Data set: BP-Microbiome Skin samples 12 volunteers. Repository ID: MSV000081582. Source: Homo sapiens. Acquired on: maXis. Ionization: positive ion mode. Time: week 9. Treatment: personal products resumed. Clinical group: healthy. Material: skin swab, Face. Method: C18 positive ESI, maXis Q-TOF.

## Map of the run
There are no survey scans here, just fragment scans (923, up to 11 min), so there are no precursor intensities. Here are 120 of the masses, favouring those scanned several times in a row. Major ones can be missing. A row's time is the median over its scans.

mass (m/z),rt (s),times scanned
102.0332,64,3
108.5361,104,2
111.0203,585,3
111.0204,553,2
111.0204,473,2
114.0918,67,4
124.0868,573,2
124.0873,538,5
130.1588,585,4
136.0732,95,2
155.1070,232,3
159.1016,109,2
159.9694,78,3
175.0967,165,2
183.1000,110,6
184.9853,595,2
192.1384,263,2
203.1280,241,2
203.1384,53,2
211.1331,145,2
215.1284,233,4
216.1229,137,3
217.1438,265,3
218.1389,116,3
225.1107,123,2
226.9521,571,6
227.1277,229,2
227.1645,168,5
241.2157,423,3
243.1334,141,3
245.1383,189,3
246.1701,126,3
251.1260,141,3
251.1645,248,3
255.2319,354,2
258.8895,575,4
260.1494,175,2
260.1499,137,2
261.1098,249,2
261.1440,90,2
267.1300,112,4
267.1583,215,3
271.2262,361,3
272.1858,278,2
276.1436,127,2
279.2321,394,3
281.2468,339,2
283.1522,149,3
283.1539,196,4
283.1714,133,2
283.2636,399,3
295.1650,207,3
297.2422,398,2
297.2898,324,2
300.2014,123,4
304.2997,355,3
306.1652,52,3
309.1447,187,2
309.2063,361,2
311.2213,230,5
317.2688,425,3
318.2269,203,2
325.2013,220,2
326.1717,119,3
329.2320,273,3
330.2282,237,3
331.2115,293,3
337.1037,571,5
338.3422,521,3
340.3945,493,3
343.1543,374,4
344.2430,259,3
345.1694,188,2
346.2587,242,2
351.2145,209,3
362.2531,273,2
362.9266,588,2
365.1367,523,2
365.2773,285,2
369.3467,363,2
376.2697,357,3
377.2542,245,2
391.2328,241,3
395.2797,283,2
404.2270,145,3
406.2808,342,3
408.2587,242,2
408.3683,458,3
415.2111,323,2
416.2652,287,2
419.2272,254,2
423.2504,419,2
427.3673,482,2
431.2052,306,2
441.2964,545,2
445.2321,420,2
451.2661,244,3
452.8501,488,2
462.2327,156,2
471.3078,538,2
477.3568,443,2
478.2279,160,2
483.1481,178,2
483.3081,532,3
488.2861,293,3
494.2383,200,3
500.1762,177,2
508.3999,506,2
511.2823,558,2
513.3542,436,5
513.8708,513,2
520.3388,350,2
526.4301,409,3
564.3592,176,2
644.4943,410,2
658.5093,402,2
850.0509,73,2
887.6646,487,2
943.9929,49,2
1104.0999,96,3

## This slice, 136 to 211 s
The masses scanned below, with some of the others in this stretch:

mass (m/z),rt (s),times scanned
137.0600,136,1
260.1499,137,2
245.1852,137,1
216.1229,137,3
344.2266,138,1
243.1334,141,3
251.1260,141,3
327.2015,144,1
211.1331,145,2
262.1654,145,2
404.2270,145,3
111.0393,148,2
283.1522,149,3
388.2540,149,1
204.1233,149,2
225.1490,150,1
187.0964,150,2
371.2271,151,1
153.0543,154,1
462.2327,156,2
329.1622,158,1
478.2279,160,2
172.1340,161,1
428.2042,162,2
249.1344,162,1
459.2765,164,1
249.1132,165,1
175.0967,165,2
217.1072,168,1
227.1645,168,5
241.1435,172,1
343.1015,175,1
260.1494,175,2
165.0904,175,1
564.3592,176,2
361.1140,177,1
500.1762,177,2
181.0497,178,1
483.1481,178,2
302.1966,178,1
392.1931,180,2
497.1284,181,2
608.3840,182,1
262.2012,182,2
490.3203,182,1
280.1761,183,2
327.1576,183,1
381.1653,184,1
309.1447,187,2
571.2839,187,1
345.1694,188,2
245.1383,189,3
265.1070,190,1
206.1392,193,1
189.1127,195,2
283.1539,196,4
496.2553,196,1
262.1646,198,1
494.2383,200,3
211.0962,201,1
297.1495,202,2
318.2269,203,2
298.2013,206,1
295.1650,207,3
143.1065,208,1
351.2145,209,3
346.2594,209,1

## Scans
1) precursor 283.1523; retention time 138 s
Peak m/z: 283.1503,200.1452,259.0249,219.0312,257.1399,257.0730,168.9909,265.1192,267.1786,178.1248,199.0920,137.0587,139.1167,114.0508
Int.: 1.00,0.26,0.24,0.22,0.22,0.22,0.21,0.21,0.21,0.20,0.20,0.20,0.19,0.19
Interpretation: Ion formula probably C13H24NaO5+. The call may need more than this one scan. Some main peaks are unassigned, so the spectrum may be mixed.

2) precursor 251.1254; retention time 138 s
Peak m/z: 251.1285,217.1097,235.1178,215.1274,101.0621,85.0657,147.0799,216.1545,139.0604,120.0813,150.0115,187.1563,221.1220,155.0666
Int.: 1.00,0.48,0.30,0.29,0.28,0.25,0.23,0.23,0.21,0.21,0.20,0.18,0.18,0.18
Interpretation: Fragments with one fitting formula: 120.0813 C8H10N+, 85.0657 C5H9O+. Formula: undetermined. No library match.

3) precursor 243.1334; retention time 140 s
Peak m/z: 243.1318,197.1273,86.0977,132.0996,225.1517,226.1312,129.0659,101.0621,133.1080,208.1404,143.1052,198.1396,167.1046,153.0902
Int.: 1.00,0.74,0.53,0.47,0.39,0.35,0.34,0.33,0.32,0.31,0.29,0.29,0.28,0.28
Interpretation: Ion formula C11H19N2O4+; adduct and structure open. This scan alone may not settle the call.

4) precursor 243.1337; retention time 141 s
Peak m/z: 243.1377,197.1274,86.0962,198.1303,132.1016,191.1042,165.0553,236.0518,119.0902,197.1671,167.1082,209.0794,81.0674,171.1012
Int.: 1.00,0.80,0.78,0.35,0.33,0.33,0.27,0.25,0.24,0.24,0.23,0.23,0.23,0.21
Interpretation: Mass differences fit CH2O2 to 197.1274. Fragments with one fitting formula: 86.0962 C5H12N+. Formula: undetermined. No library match.

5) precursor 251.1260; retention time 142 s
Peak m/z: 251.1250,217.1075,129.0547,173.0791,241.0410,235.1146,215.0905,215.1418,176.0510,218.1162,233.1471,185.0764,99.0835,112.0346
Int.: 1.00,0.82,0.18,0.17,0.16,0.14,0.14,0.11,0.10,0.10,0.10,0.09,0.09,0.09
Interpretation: Ion formula probably C12H20NaO4+. This scan alone may not settle the call. Some main peaks are unassigned, so the spectrum may be mixed.

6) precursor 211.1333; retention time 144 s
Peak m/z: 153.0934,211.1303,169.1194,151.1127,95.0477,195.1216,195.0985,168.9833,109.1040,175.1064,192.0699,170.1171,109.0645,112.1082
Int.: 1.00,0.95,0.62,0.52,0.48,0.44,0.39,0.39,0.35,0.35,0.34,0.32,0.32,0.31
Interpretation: Mass differences fit C2H4O2 to 151.1127. Fragments with one fitting formula: 151.1127 C10H15O+. Formula: undetermined. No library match.

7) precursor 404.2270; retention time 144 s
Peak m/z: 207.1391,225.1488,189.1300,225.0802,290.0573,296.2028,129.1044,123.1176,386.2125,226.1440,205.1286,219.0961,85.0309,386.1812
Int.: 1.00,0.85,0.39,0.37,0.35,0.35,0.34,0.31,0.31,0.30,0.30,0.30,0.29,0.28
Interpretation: Ion formula probably C19H34NO8+. This scan alone may not settle the call. Some main peaks are unassigned, so the spectrum may be mixed.

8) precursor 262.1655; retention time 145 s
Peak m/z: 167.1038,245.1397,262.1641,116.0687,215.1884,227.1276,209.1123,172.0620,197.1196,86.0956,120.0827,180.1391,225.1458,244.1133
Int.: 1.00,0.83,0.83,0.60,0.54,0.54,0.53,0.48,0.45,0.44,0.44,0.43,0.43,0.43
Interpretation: Mass differences fit NH3 to 245.1397, H2O + NH3 to 227.1276. Fragments with one fitting formula: 86.0956 C5H12N+. Formula: undetermined. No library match.

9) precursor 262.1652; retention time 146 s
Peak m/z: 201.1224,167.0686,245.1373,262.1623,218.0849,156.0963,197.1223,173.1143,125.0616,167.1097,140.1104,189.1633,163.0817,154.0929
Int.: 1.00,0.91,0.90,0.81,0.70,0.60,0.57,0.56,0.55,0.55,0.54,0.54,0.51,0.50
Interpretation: Ion formula probably C12H24NO5+. The call may need more than this one scan. Some main peaks are unassigned, so the spectrum may be mixed.

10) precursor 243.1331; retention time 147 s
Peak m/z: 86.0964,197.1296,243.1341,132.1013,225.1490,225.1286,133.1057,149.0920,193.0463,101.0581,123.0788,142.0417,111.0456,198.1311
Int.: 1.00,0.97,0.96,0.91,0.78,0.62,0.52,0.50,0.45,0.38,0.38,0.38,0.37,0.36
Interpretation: Ion formula C11H19N2O4+; adduct and structure open. This scan alone may not settle the call. Some main peaks are unassigned, so the spectrum may be mixed.

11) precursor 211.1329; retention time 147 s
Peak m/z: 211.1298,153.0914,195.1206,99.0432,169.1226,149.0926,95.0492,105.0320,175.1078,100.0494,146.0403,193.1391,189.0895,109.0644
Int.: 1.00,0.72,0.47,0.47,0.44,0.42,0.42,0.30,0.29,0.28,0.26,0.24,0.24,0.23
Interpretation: Mass differences fit C2H2O to 169.1226. Formula: undetermined. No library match.

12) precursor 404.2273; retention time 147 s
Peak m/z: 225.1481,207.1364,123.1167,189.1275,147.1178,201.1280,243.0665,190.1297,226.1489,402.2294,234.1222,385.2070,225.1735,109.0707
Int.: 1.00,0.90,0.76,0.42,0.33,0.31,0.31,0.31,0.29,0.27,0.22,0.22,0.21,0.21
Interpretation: Ion formula probably C19H34NO8+. This scan alone may not settle the call.
Peak formulas, by exact mass:
- 123.1167 = C9H15+
- 147.1178 = C11H15+
- 189.1275 = C13H17O+
- 201.1280 = C14H17O+
- 207.1364 = C13H19O2+
- 225.1481 = C13H21O3+

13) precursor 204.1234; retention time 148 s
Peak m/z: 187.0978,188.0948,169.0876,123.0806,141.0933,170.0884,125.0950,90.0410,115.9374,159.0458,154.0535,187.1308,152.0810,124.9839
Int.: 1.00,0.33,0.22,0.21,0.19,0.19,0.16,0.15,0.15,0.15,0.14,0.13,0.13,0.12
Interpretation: Ion formula probably C9H18NO4+. Some main peaks are unassigned, so the spectrum may be mixed.

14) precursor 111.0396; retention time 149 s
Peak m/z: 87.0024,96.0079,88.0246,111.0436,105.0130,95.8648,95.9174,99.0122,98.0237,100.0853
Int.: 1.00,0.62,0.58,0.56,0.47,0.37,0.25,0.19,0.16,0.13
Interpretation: Formula: undetermined. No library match.

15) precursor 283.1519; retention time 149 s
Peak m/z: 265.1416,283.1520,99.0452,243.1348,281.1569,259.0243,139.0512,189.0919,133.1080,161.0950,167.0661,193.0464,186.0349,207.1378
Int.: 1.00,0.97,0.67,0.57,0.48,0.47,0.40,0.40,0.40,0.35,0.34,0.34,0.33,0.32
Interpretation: Mass differences fit H2O to 265.1416. Fragments with one fitting formula: 99.0452 C5H7O2+. Formula: undetermined. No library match.

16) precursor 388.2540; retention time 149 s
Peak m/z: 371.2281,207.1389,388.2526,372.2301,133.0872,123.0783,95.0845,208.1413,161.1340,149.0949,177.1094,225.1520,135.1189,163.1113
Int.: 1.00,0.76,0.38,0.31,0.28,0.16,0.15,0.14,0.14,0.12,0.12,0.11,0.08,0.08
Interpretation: [M+NH4]+ of C16H34O9, probably Octaethylene glycol, OCCOCCOCCOCCOCCOCCOCCOCCO. This scan alone may not settle the call.
Chance of each structure for C16H34O9 [M+NH4]+:
- Octaethylene glycol, OCCOCCOCCOCCOCCOCCOCCOCCO, p=78%
- something else, p=22%
Peak formulas, by exact mass:
- 95.0845 = C7H11+
- 133.0872 = C6H13O3+
- 149.0949 = C10H13O+
- 163.1113 = C11H15O+
- 207.1389 = C13H19O2+
- 371.2281 = C16H35O9+ (NH3 lost)
- 388.2526 = C16H38NO9+ precursor

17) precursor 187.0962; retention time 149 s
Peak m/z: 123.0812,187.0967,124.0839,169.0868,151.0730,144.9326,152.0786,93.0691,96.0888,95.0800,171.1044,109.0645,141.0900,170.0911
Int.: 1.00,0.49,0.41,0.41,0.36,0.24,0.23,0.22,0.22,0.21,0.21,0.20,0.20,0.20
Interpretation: Ion C9H15O4+, likely [M+H]+ of C9H14O4; structure open. Some main peaks are unassigned, so the spectrum may be mixed.

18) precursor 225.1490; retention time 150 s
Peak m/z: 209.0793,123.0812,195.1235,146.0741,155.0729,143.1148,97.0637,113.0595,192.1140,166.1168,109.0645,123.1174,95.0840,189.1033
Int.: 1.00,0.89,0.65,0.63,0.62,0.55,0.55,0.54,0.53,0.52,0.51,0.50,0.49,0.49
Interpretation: Ion formula probably C13H21O3+. Some main peaks are unassigned, so the spectrum may be mixed.

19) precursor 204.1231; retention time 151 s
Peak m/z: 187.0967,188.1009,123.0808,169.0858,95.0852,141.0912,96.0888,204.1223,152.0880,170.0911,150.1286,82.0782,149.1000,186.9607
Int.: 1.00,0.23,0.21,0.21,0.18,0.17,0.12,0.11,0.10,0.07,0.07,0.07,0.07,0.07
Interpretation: Elutes with scan 17, and together they fit one molecule, C9H14O4, as [M+H]+ there and [M+NH4]+ here. So this ion is probably C9H18NO4+.
Peak formulas, by exact mass:
- 95.0852 = C7H11+
- 123.0808 = C8H11O+
- 141.0912 = C8H13O2+ (CH5NO2 lost)
- 169.0858 = C9H13O3+ (H2O + NH3 lost)
- 187.0967 = C9H15O4+ (NH3 lost)
- 204.1223 = C9H18NO4+ precursor

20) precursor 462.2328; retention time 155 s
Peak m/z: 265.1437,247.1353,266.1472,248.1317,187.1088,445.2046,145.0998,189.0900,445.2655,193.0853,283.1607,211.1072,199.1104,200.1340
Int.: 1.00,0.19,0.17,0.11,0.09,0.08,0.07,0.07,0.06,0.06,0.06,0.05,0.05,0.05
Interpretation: Ion formula probably C21H36NO10+.
Peak formulas, by exact mass:
- 145.0998 = C11H13+
- 189.0900 = C12H13O2+
- 193.0853 = C11H13O3+
- 199.1104 = C14H15O+
- 265.1437 = C15H21O4+
- 445.2046 = C21H33O10+ (NH3 lost)

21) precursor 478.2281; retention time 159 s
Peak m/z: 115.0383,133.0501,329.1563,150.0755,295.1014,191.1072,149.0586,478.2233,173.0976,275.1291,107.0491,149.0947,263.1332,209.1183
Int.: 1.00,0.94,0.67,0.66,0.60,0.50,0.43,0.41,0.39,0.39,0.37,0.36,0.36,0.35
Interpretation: Ion formula C21H36NO11+; adduct and structure open.
Peak formulas, by exact mass:
- 107.0491 = C7H7O+
- 115.0383 = C5H7O3+
- 133.0501 = C5H9O4+
- 149.0586 = C9H9O2+
- 149.0947 = C10H13O+
- 150.0755 = C5H12NO4+
- 191.1072 = C12H15O2+
- 209.1183 = C12H17O3+
- 295.1014 = C11H19O9+
- 329.1563 = C16H25O7+
- 478.2233 = C21H36NO11+ precursor

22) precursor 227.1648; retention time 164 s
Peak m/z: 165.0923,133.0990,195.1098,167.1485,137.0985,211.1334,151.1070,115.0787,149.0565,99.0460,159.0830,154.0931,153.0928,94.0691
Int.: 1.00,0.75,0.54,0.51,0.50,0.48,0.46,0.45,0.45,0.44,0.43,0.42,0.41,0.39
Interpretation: Ion formula probably C13H23O3+. Some main peaks are unassigned, so the spectrum may be mixed.

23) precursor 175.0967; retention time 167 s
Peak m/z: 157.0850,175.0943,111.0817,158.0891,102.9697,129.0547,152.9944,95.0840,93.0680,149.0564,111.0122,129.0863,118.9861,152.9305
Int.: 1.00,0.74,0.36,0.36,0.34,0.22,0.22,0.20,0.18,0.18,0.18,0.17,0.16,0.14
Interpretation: Mass differences fit H2O to 157.0850, C2H6O to 129.0547. Fragments with one fitting formula: 111.0817 C7H11O+. Formula: undetermined. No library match.

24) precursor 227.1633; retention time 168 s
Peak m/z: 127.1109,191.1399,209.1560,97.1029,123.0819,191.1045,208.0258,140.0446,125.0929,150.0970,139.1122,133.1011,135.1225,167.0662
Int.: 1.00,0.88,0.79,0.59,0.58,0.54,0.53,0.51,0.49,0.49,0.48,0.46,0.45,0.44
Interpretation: Ion formula probably C13H23O3+. Some main peaks are unassigned, so the spectrum may be mixed.

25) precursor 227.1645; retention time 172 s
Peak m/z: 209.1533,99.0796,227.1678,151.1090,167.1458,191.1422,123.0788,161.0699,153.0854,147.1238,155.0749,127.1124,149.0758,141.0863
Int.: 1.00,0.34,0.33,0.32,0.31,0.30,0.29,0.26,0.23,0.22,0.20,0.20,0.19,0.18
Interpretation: Ion formula C13H23O3+; adduct and structure open. Some main peaks are unassigned, so the spectrum may be mixed.

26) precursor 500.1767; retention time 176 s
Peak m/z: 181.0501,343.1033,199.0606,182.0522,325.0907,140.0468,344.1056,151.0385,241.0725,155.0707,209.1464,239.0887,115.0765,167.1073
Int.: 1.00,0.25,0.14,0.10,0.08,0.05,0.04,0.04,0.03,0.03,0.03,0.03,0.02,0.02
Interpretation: Ion C22H30NO12+, likely [M+NH4]+ of C22H26O12; structure open.
Chance of each structure for C22H26O12 [M+NH4]+:
- 4-Hydroxy-2-methoxyphenol 1-O-(6-O-syringoyl)glucoside, COc1cc(O)ccc1OC1OC(COC(=O)c2cc(OC)c(O)c(OC)c2)C(O)C(O)C1O, p=23%
- COc1cc(OC2OC(COC(=O)c3cc(OC)c(O)c(OC)c3)C(O)C(O)C2O)ccc1O, p=12%
- something else, p=65%
Peak formulas, by exact mass:
- 151.0385 = C8H7O3+
- 181.0501 = C9H9O4+
- 199.0606 = C9H11O5+
- 325.0907 = C15H17O8+
- 343.1033 = C15H19O9+

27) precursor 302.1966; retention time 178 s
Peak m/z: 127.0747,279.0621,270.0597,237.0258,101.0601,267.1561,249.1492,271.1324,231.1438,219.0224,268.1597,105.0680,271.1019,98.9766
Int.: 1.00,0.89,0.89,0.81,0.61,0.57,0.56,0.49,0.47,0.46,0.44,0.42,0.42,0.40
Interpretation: Ion formula probably C15H28NO5+. Some main peaks are unassigned, so the spectrum may be mixed.

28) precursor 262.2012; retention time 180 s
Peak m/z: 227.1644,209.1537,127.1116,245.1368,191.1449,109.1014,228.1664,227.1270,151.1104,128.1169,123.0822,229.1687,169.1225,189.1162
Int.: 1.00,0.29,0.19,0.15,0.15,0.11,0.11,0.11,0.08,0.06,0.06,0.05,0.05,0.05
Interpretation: Ion C13H28NO4+, likely [M+NH4]+ of C13H24O4; structure open.
Peak formulas, by exact mass:
- 109.1014 = C8H13+
- 127.1116 = C8H15O+
- 151.1104 = C10H15O+
- 169.1225 = C10H17O2+
- 209.1537 = C13H21O2+ (2 H2O + NH3 lost)
- 227.1644 = C13H23O3+ (H2O + NH3 lost)

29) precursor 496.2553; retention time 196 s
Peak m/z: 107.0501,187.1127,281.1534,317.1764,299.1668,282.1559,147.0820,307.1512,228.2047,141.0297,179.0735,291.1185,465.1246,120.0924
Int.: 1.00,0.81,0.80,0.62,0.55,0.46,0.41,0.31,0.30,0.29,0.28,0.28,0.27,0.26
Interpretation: Ion formula probably C25H38NO9+.

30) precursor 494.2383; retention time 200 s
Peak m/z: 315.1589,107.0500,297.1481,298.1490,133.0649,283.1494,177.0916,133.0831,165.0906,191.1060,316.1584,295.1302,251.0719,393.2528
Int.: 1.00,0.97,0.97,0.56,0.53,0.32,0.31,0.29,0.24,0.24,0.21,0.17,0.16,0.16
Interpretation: Ion formula C25H36NO9+; adduct and structure open.
Peak formulas, by exact mass:
- 107.0500 = C7H7O+
- 133.0649 = C9H9O+
- 165.0906 = C10H13O2+
- 177.0916 = C11H13O2+
- 191.1060 = C12H15O2+
- 251.0719 = C16H11O3+
- 283.1494 = C22H19+
- 297.1481 = C19H21O3+
- 298.1490 = C11H24NO8+
- 315.1589 = C19H23O4+
- 316.1584 = C11H26NO9+

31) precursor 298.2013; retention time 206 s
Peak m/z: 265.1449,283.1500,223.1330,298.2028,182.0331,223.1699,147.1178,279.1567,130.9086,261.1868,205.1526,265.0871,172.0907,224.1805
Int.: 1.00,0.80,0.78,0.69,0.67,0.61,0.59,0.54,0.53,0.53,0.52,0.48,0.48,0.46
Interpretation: Ion formula probably C16H28NO4+. Some main peaks are unassigned, so the spectrum may be mixed.

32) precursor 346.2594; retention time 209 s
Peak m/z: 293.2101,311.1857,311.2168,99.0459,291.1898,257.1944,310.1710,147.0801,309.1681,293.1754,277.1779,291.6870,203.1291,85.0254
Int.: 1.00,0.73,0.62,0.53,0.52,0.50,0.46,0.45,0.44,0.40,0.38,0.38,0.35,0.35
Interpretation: Ion formula probably C18H36NO5+. The call may need more than this one scan. Some main peaks are unassigned, so the spectrum may be mixed.

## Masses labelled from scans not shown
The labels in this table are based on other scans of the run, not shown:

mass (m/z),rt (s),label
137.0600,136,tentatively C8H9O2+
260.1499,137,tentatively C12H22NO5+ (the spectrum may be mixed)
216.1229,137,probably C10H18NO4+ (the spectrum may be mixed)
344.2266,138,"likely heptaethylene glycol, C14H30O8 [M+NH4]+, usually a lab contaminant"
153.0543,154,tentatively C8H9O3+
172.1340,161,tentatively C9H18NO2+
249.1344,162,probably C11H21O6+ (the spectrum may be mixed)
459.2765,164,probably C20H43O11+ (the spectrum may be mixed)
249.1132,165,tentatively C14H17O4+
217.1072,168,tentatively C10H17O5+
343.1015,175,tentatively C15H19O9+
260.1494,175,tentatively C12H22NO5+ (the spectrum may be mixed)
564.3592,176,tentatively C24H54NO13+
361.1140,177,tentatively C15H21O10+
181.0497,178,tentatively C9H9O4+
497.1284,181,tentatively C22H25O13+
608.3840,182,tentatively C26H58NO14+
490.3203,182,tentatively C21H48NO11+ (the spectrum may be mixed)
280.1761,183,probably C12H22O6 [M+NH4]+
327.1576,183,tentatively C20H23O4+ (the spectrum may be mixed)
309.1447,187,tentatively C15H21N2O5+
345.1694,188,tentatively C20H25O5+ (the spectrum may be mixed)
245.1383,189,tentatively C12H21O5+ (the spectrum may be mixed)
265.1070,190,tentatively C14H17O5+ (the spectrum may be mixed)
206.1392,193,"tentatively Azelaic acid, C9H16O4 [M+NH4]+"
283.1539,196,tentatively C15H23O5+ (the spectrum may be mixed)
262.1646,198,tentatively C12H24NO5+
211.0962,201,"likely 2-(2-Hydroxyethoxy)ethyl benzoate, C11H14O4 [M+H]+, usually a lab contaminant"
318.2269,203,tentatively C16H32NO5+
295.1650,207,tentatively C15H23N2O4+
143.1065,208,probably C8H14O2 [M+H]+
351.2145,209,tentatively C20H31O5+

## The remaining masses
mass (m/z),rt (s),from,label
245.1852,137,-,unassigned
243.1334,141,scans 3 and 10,probably C11H19N2O4+
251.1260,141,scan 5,tentatively C12H20NaO4+ (the spectrum may be mixed)
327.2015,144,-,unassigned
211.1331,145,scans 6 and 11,unassigned
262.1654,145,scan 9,tentatively C12H24NO5+ (the spectrum may be mixed)
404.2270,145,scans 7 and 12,tentatively C19H34NO8+ (the spectrum may be mixed)
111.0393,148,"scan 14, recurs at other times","unassigned (perhaps background, or a peak's tail)"
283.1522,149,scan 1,tentatively C13H24NaO5+ (the spectrum may be mixed)
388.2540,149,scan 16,"likely Octaethylene glycol, C16H34O9 [M+NH4]+, usually a lab contaminant"
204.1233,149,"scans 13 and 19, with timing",probably [M+NH4]+ of the molecule that gives 187.0964 (C9H14O4)
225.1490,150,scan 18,tentatively C13H21O3+ (the spectrum may be mixed)
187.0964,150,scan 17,probably C9H14O4 [M+H]+ (the spectrum may be mixed)
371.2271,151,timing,"probably [M+H]+ of the molecule that gives 388.2540 (likely Octaethylene glycol), usually a lab contaminant"
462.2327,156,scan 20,tentatively C21H36NO10+
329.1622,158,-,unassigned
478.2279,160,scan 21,C21H36NO11+
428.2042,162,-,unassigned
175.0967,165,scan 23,unassigned
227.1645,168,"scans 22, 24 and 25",tentatively C13H23O3+ (the spectrum may be mixed)
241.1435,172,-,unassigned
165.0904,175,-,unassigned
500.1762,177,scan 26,probably C22H26O12 [M+NH4]+
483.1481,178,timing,probably [M+H]+ of the molecule that gives 500.1762 (C22H26O12)
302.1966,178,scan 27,tentatively C15H28NO5+ (the spectrum may be mixed)
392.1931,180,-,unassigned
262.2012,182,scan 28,probably C13H24O4 [M+NH4]+
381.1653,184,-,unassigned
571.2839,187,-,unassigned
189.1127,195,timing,probably [M+H]+ of the molecule that gives 206.1392 (tentatively Azelaic acid)
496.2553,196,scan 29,tentatively C25H38NO9+
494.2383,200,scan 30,C25H36NO9+
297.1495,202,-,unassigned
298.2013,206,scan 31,tentatively C16H28NO4+ (the spectrum may be mixed)
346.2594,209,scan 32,tentatively C18H36NO5+ (the spectrum may be mixed)

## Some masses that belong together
- At 149 s, 2 masses probably come from one molecule, likely Octaethylene glycol (C16H34O9), usually a lab contaminant: 388.2540 [M+NH4]+ and 371.2271 [M+H]+.
- At 150 s, 2 masses probably come from one molecule, C9H14O4: 187.0964 [M+H]+ and 204.1233 [M+NH4]+.
- At 177 s, 2 masses probably come from one molecule, C22H26O12: 500.1762 [M+NH4]+ and 483.1481 [M+H]+.
- At 193 s, 2 masses probably come from one molecule, tentatively Azelaic acid (C9H16O4): 206.1392 [M+NH4]+ and 189.1127 [M+H]+.